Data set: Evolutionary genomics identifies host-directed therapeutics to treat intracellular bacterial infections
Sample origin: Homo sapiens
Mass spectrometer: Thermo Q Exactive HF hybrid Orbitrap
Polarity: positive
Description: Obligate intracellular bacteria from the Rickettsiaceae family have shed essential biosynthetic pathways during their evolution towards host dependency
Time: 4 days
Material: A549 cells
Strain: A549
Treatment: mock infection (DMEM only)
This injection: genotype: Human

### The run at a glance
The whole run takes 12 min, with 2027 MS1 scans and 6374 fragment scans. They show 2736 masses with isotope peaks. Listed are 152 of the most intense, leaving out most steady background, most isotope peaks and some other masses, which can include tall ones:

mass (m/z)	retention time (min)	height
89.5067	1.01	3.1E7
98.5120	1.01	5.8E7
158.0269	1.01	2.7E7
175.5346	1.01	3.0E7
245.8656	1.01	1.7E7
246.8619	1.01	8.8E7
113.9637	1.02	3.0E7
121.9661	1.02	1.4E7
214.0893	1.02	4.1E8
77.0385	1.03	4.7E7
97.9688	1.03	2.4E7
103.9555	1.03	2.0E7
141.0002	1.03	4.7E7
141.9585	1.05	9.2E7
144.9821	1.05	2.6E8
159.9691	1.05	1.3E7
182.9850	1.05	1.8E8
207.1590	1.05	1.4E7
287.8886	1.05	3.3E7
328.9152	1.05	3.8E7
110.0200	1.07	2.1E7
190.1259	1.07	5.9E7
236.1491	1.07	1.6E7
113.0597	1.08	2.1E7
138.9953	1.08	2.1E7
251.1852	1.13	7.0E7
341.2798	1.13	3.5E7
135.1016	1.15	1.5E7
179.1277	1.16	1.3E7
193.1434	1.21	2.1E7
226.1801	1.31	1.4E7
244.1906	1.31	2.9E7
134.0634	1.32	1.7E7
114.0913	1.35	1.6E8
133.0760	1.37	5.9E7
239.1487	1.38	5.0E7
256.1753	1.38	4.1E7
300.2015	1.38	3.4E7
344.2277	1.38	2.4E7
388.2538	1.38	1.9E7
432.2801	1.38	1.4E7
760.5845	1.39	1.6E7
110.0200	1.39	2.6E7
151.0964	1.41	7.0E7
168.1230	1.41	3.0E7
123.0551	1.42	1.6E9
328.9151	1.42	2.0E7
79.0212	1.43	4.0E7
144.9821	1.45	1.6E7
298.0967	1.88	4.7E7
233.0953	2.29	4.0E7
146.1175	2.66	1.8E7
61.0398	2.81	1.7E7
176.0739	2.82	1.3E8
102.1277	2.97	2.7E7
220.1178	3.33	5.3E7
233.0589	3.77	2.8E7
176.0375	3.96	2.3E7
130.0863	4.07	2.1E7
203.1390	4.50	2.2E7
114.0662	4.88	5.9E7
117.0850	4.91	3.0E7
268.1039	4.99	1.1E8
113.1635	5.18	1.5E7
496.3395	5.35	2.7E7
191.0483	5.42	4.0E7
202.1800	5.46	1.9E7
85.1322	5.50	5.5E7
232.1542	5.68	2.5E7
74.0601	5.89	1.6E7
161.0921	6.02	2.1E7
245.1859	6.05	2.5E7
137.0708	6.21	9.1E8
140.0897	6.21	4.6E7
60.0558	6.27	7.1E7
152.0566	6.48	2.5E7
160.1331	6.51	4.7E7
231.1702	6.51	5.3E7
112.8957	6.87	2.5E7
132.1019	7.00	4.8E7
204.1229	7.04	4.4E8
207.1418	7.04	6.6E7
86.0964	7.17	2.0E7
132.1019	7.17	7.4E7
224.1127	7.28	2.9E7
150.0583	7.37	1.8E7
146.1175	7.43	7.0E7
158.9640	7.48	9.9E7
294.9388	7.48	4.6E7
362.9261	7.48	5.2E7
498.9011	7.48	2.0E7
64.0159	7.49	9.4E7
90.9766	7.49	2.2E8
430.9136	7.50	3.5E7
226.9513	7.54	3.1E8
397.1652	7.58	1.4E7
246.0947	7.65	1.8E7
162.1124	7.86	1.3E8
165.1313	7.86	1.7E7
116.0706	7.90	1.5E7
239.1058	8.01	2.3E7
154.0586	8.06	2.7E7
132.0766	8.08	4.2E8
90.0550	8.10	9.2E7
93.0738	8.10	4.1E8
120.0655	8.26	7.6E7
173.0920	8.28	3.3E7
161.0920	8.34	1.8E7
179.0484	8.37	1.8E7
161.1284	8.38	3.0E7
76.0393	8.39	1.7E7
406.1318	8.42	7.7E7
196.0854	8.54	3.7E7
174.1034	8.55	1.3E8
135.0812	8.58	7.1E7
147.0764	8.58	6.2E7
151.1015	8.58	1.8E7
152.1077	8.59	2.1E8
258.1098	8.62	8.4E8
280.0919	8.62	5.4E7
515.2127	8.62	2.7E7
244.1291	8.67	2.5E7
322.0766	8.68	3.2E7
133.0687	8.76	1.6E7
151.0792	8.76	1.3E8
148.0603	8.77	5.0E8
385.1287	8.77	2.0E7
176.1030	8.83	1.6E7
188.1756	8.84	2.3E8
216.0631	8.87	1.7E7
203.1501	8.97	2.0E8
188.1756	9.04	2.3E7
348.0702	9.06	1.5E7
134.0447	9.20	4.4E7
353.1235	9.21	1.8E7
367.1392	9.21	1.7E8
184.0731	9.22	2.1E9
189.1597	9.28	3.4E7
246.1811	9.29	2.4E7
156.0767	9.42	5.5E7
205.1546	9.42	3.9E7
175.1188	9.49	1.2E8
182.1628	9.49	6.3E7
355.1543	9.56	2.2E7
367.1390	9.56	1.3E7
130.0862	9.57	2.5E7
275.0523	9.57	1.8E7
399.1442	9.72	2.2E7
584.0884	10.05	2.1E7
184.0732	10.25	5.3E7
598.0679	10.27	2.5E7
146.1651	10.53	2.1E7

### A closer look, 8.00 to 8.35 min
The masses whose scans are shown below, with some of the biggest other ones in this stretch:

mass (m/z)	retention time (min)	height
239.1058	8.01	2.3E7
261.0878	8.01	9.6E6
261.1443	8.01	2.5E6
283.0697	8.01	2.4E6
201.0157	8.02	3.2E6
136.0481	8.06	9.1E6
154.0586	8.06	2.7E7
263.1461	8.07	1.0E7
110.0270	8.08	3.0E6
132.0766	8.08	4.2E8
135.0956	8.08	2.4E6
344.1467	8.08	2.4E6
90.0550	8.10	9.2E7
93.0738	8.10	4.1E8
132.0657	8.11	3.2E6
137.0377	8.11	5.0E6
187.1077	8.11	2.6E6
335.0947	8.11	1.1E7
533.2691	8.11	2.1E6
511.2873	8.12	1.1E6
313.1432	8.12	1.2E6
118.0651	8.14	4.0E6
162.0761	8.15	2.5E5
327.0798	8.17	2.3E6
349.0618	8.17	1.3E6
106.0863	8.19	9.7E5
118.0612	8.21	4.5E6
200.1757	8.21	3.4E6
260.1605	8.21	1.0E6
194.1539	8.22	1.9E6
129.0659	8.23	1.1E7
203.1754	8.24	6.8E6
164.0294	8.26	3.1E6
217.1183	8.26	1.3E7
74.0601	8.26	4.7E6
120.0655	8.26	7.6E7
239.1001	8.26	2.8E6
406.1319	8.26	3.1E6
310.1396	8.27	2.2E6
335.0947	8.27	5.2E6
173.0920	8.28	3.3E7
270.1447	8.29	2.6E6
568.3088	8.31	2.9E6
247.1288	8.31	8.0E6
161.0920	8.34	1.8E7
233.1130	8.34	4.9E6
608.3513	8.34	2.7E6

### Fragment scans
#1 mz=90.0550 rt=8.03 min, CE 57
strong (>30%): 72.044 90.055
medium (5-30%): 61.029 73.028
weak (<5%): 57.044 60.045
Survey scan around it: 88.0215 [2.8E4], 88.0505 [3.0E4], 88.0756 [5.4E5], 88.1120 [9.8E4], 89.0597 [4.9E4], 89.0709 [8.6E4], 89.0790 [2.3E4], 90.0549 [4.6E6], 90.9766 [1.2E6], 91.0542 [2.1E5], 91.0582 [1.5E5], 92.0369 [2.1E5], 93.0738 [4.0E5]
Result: The ion is C3H8NO2+. May be an in-source fragment. Confidence 1.00.
Assigned peaks: 60.045 C2H6NO+ (loss of CH2O) | 61.029 C2H5O2+ (loss of CH3N) | 72.044 C3H6NO+ (loss of H2O) | 73.028 C3H5O2+ (loss of NH3) | 90.055 C3H8NO2+ (precursor)

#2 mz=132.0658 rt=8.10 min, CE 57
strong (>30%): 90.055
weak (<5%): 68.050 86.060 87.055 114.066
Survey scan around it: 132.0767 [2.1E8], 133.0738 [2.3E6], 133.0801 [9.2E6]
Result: C5H10NO3+; most likely C5H9NO3 as [M+H]+. No structure assigned. Confidence 0.99. Class: Carboxylic acids and derivatives.
Structure candidates for C5H9NO3 [M+H]+, most likely first: N-acetylalanine, CC(=O)NC(C)C(=O)O: 0.28 | something else: 0.72
Assigned peaks: 90.055 C3H8NO2+ (loss of C2H2O)

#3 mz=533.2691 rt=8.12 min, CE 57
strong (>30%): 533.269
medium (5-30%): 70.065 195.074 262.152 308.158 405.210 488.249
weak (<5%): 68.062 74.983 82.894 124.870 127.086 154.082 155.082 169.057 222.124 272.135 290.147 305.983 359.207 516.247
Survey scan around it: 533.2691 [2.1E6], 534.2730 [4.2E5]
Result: C23H38N6NaO7+; most likely C23H38N6O7 as [M+Na]+. No structure assigned. Confidence 0.99. Class: Polypeptides.
Assigned peaks: 70.065 C4H8N+ | 127.086 C6H11N2O+ | 154.082 C3H12N3O4+ | 155.082 C7H11N2O2+ | 195.074 C7H12N2NaO3+ | 222.124 C11H16N3O2+ | 262.152 C12H21N3NaO2+ | 272.135 C10H18N5O4+ | 290.147 C13H21N3NaO3+ | 308.158 C13H23N3NaO4+ | 405.210 C15H29N6O7+ | 488.249 C22H35N5NaO6+ (loss of CH3NO) | 533.269 C23H38N6NaO7+ (precursor)

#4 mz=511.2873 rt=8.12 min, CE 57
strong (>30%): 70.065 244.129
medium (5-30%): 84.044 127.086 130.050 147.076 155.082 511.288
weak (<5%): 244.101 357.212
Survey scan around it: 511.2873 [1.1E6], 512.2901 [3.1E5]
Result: Comes out with scan 3, and together they fit one molecule, C23H38N6O7, as [M+Na]+ there and [M+H]+ here. The ion is then C23H39N6O7+.
Assigned peaks: 70.065 C4H8N+ | 84.044 C4H6NO+ | 127.086 C6H11N2O+ | 130.050 C5H8NO3+ | 147.076 C5H11N2O3+ | 155.082 C7H11N2O2+ | 244.129 C10H18N3O4+ | 511.288 C23H39N6O7+ (precursor)

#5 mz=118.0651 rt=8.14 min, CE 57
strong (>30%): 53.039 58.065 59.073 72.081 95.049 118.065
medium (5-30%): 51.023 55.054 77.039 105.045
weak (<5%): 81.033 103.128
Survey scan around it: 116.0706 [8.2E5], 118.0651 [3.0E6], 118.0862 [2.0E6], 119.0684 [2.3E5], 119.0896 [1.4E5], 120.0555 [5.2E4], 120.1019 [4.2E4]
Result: The ion is C8H8N+.

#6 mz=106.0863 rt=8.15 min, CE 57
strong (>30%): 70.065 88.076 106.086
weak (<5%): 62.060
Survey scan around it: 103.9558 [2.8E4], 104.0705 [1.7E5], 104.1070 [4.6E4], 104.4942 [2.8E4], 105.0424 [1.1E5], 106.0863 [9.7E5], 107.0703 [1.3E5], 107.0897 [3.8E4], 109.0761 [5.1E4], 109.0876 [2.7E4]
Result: Likely Diethanolamine, OCCNCCO or a close isomer (C4H11NO2, [M+H]+). Confidence 0.84. Class: Organonitrogen compounds.
Structure candidates for C4H11NO2 [M+H]+, most likely first: Diethanolamine, OCCNCCO: 0.48 | something else: 0.52
Assigned peaks: 62.060 C2H8NO+ (loss of C2H4O) | 70.065 C4H8N+ (loss of 2 H2O) | 88.076 C4H10NO+ (loss of H2O) | 106.086 C4H12NO2+ (precursor)

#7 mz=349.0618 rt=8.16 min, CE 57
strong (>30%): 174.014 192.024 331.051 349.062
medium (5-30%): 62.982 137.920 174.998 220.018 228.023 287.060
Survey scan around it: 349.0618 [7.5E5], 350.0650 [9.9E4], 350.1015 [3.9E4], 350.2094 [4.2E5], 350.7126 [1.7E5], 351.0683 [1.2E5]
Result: Precursor loses H2O to 331.051, C5H7NO3 to 220.018. Formula candidates: C12H18N2O6PS+, score 0.26. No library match.

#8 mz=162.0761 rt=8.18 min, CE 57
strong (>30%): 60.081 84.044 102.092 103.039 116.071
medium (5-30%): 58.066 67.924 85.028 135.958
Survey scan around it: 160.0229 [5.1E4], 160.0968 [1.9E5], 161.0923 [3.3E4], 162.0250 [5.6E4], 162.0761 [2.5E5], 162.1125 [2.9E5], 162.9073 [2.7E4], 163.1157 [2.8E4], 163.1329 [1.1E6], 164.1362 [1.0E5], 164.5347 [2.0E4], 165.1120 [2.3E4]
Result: [M+H]+ of C6H11NO4; best candidate, uncertain: Glutamic acid gamma methyl ester, COC(=O)CCC(N)C(=O)O. Confidence 0.66. Class: Carboxylic acids and derivatives. The spectrum may be mixed.
Structure candidates for C6H11NO4 [M+H]+, most likely first: Glutamic acid gamma methyl ester, COC(=O)CCC(N)C(=O)O: 0.66 | methyl glutamate, COC(=O)C(N)CCC(=O)O: 0.03 | something else: 0.31
Assigned peaks: 58.066 C3H8N+ | 60.081 C3H10N+ | 84.044 C4H6NO+ (loss of C2H6O3) | 85.028 C4H5O2+ (loss of C2H7NO2) | 103.039 C4H7O3+ (loss of C2H5NO) | 116.071 C5H10NO2+ (loss of CH2O2)

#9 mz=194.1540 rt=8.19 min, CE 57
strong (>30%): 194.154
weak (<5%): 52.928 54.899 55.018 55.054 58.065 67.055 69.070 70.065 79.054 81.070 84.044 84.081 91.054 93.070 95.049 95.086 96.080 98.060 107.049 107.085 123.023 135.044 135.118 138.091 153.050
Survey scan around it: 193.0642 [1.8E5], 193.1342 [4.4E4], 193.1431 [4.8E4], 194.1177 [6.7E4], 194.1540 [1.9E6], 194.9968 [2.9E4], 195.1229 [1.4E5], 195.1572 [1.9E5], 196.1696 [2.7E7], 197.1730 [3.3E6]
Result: C12H20NO+; most likely C12H19NO as [M+H]+. No structure assigned. Confidence 0.84.
Structure candidates for C12H19NO [M+H]+, most likely first: 1-azatricyclo[7.3.1.05,13]tridecan-2-one, O=C1CCC2CCCC3CCCN1C32: 0.15 | 4-methyl-9-azatricyclo[7.3.0.03,5]dodecan-8-one, CC1C2CCC(=O)N3CCCC3CC12: 0.06 | C=CCC1CCCC(=O)N2CCCC12: 0.05 | something else: 0.74
Assigned peaks: 55.018 C3H3O+ | 55.054 C4H7+ | 58.065 C3H8N+ | 67.055 C5H7+ | 69.070 C5H9+ | 70.065 C4H8N+ | 79.054 C6H7+ | 81.070 C6H9+ | 84.044 C4H6NO+ | 84.081 C5H10N+ | 91.054 C7H7+ | 93.070 C7H9+ | 95.049 C6H7O+ (loss of C6H13N) | 95.086 C7H11+ (loss of C5H9NO) | 96.080 C6H10N+ (loss of C6H10O) | 98.060 C5H8NO+ (loss of C7H12) | 107.049 C7H7O+ (loss of C5H13N) | 107.085 C8H11+ (loss of C4H9NO) | 135.118 C10H15+ (loss of C2H5NO) | 138.091 C8H12NO+ (loss of C4H8) | 194.154 C12H20NO+ (precursor)

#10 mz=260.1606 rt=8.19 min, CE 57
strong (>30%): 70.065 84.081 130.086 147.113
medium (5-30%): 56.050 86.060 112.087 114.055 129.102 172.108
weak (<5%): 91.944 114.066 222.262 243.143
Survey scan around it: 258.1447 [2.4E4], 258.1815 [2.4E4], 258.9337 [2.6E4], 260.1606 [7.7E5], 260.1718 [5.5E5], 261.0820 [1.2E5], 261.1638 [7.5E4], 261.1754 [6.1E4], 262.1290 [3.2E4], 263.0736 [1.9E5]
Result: Formula candidates: C11H22N3O4+, score 0.87. The first would be C11H21N3O4 as [M+H]+. Assuming C11H22N3O4+: assigned product ions: 172.108 C7H14N3O2+, 147.113 C6H15N2O2+, 130.086 C6H12NO2+, 129.102 C6H13N2O+, 114.066 C4H8N3O+, 114.055 C5H8NO2+, 112.087 C5H10N3+, 86.060 C4H8NO+, 84.081 C5H10N+, 70.065 C4H8N+, 56.050 C3H6N+. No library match.

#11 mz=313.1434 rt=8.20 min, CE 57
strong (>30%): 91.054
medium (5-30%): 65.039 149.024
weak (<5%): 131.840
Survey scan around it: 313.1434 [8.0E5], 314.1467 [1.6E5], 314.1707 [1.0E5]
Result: Likely Benzyl butyl phthalate, CCCCOC(=O)c1ccccc1C(=O)OCc1ccccc1 or a close isomer (C19H20O4, [M+H]+). Confidence 0.85. Class: Benzene and substituted derivatives.
Assigned peaks: 65.039 C5H5+ | 91.054 C7H7+ | 149.024 C8H5O3+

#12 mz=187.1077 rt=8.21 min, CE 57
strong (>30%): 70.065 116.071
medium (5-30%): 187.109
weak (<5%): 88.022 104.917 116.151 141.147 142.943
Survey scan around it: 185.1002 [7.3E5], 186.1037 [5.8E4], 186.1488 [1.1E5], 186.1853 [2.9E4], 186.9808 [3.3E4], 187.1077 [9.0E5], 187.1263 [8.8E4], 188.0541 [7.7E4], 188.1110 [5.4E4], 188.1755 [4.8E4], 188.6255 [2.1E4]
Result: Likely Alanyl-proline, CC(N)C(=O)N1CCCC1C(=O)O or a close isomer (C8H14N2O3, [M+H]+). Confidence 0.74.
Assigned peaks: 70.065 C4H8N+ | 116.071 C5H10NO2+ (loss of C3H5NO) | 187.109 C8H15N2O3+ (precursor)

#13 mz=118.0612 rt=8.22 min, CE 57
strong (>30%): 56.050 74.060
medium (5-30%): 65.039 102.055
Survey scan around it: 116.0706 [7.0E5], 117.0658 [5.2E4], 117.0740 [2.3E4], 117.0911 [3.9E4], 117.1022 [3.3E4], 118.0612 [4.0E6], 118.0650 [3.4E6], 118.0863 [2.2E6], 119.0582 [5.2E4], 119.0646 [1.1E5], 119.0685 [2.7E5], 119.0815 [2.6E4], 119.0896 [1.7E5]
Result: C3H8N3O2+; most likely C3H7N3O2 as [M+H]+. No structure assigned. The spectrum may be mixed.

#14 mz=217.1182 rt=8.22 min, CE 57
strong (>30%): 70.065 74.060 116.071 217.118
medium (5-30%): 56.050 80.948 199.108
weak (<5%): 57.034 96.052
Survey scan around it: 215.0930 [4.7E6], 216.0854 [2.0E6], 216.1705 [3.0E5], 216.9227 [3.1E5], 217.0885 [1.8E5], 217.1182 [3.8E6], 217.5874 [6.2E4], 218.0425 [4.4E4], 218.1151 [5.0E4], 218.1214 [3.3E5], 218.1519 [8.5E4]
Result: Formula C9H16N2O4, ion [M+H]+. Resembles H-thr-pro-oh (O=C(C(N)C(C)O)N1CCCC1C(=O)O) but not peak for peak; possibly an isomer. (Organic acids and derivatives / Carboxylic acids and derivatives).
Assigned peaks: 56.050 C3H6N+ | 70.065 C4H8N+ | 74.060 C3H8NO+ | 116.071 C5H10NO2+ | 199.108 C9H15N2O3+ (loss of H2O) | 217.118 C9H17N2O4+ (precursor)

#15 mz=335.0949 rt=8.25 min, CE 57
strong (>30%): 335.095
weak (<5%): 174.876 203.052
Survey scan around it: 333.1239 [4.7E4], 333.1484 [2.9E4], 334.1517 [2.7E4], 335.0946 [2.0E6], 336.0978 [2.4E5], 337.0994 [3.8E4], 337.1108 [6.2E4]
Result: The ion is C11H20NaO10+. This scan alone may not settle the call. Confidence 0.90.
Structure candidates for C11H20O10 [M+Na]+, most likely first: Vicianose, OC1COC(OCC2OC(O)C(O)C(O)C2O)C(O)C1O: 0.21 | Glcp-(1<->1)-Xylp, OCC1OC(OC2OCC(O)C(O)C2O)C(O)C(O)C1O: 0.03 | something else: 0.76
Assigned peaks: 203.052 C6H12NaO6+ | 335.095 C11H20NaO10+ (precursor)

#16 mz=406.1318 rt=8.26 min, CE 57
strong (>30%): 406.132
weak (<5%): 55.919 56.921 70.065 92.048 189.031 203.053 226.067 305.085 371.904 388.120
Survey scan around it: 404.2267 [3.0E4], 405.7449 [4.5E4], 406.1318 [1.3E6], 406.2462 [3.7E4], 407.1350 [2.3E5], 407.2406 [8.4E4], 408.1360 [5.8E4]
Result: The ion is C14H25NNaO11+. Confidence 0.99.
Assigned peaks: 70.065 C4H8N+ | 92.048 C4H7NNa+ | 203.053 C6H12NaO6+ | 305.085 C10H18NaO9+ | 406.132 C14H25NNaO11+ (precursor)

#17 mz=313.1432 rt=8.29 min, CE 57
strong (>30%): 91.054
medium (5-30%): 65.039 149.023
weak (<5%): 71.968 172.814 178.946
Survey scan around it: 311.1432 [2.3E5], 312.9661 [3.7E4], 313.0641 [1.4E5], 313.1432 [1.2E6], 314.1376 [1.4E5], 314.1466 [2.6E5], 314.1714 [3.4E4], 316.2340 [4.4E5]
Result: Likely Benzyl butyl phthalate, CCCCOC(=O)c1ccccc1C(=O)OCc1ccccc1 or a close isomer (C19H20O4, [M+H]+). Confidence 0.85. Class: Benzene and substituted derivatives.
Assigned peaks: 65.039 C5H5+ | 91.054 C7H7+ | 149.023 C8H5O3+

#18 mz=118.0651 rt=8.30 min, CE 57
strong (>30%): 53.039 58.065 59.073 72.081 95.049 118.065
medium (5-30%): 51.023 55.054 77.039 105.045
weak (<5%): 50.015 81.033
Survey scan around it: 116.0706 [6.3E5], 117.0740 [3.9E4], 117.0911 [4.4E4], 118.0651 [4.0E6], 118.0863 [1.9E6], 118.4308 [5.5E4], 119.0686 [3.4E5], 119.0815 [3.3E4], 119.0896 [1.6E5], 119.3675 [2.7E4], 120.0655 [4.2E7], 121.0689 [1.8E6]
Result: The ion is C8H8N+.

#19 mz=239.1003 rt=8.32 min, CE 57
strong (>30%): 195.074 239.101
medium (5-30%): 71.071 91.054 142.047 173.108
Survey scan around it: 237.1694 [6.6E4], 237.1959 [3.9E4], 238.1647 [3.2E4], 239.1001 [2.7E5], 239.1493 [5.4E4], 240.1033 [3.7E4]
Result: Appears at about the same time as scan 14, and the two masses fit one molecule, C9H16N2O4, as [M+H]+ there and [M+Na]+ here. The ion is then C9H16N2NaO4+.
Structure candidates for C9H16N2O4 [M+Na]+, most likely first: H-thr-pro-oh, CC(O)C(N)C(=O)N1CCCC1C(=O)O: 0.40 | prolylthreonine, CC(O)C(NC(=O)C1CCCN1)C(=O)O: 0.06 | something else: 0.54
Assigned peaks: 91.054 C7H7+ | 142.047 C4H9NNaO3+ (loss of C5H7NO) | 195.074 C7H12N2NaO3+ (loss of C2H4O) | 239.101 C9H16N2NaO4+ (precursor)

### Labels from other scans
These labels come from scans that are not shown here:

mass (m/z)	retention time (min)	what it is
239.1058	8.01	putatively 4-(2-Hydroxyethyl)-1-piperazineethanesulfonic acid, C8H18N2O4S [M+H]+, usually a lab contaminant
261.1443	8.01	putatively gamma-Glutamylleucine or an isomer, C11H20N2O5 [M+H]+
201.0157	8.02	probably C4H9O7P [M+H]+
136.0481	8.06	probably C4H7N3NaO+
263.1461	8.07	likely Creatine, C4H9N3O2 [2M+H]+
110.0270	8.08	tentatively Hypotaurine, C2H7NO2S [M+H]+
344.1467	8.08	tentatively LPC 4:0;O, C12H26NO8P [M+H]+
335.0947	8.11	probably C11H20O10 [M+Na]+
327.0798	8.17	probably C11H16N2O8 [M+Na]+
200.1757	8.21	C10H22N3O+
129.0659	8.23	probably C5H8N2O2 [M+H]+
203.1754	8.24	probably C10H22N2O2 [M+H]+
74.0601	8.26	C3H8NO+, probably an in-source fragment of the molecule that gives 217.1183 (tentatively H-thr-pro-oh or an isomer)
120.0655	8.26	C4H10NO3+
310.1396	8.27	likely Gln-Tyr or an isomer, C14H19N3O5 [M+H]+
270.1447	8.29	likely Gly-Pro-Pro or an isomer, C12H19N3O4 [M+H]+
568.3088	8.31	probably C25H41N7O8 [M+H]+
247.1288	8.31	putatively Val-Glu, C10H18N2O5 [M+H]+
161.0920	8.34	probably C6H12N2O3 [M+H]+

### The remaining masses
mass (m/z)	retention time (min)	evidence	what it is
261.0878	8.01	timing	probably [M+Na]+ of the molecule that gives 239.1058 (C8H18N2O4S), usually a lab contaminant
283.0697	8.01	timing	probably [M+2Na-H]+ of the molecule that gives 239.1058 (C8H18N2O4S), usually a lab contaminant
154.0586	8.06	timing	probably [M+Na]+ of the molecule that gives 263.1461 (likely Creatine)
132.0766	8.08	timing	probably [M+H]+ of the molecule that gives 263.1461 (likely Creatine)
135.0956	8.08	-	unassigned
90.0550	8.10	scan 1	C3H8NO2+
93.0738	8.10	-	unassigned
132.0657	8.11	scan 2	probably C5H9NO3 [M+H]+
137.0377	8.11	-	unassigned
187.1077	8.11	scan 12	likely Alanyl-proline or an isomer, C8H14N2O3 [M+H]+
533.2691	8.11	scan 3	probably C23H38N6O7 [M+Na]+
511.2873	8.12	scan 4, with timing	probably [M+H]+ of the molecule that gives 533.2691 (C23H38N6O7)
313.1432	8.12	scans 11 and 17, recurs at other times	likely Benzyl butyl phthalate or an isomer, C19H20O4 [M+H]+, usually a lab contaminant (perhaps background, or a peak's tail)
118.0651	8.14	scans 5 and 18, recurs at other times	probably C8H8N+ (perhaps background, or a peak's tail)
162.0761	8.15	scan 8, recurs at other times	tentatively Glutamic acid gamma methyl ester, C6H11NO4 [M+H]+ (the spectrum may be mixed) (perhaps background, or a peak's tail)
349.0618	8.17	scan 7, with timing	probably [M+2Na-H]+ of the molecule that gives 327.0798 (C11H16N2O8)
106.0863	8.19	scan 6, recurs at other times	likely Diethanolamine or an isomer, C4H11NO2 [M+H]+, usually a lab contaminant (perhaps background, or a peak's tail)
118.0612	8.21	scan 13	probably C3H7N3O2 [M+H]+ (the spectrum may be mixed)
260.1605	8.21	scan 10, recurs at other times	unassigned (perhaps background, or a peak's tail)
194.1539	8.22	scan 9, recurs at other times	probably C12H19NO [M+H]+ (perhaps background, or a peak's tail)
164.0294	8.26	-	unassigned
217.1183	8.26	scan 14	tentatively H-thr-pro-oh or an isomer, C9H16N2O4 [M+H]+
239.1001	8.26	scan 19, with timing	probably [M+Na]+ of the molecule that gives 217.1183 (tentatively H-thr-pro-oh or an isomer)
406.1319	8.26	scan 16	C14H25NNaO11+
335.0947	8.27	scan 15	probably C11H20NaO10+
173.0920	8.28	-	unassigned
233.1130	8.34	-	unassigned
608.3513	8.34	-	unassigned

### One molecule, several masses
- At 8.01 min, 3 masses probably come from one molecule, putatively 4-(2-Hydroxyethyl)-1-piperazineethanesulfonic acid (C8H18N2O4S), usually a lab contaminant: 239.1058 [M+H]+, 261.0878 [M+Na]+ and 283.0697 [M+2Na-H]+.
- At 8.07 min, 3 masses probably come from one molecule, likely Creatine (C4H9N3O2): 263.1461 [2M+H]+, 132.0766 [M+H]+ and 154.0586 [M+Na]+.
- At 8.11 min, 2 masses probably come from one molecule, C23H38N6O7: 533.2691 [M+Na]+ and 511.2873 [M+H]+.
- At 8.17 min, 2 masses probably come from one molecule, C11H16N2O8: 327.0798 [M+Na]+ and 349.0618 [M+2Na-H]+.
- At 8.26 min, 3 masses probably come from one molecule, tentatively H-thr-pro-oh or an isomer (C9H16N2O4): 217.1183 [M+H]+, 239.1001 [M+Na]+ and 74.0601 fragment.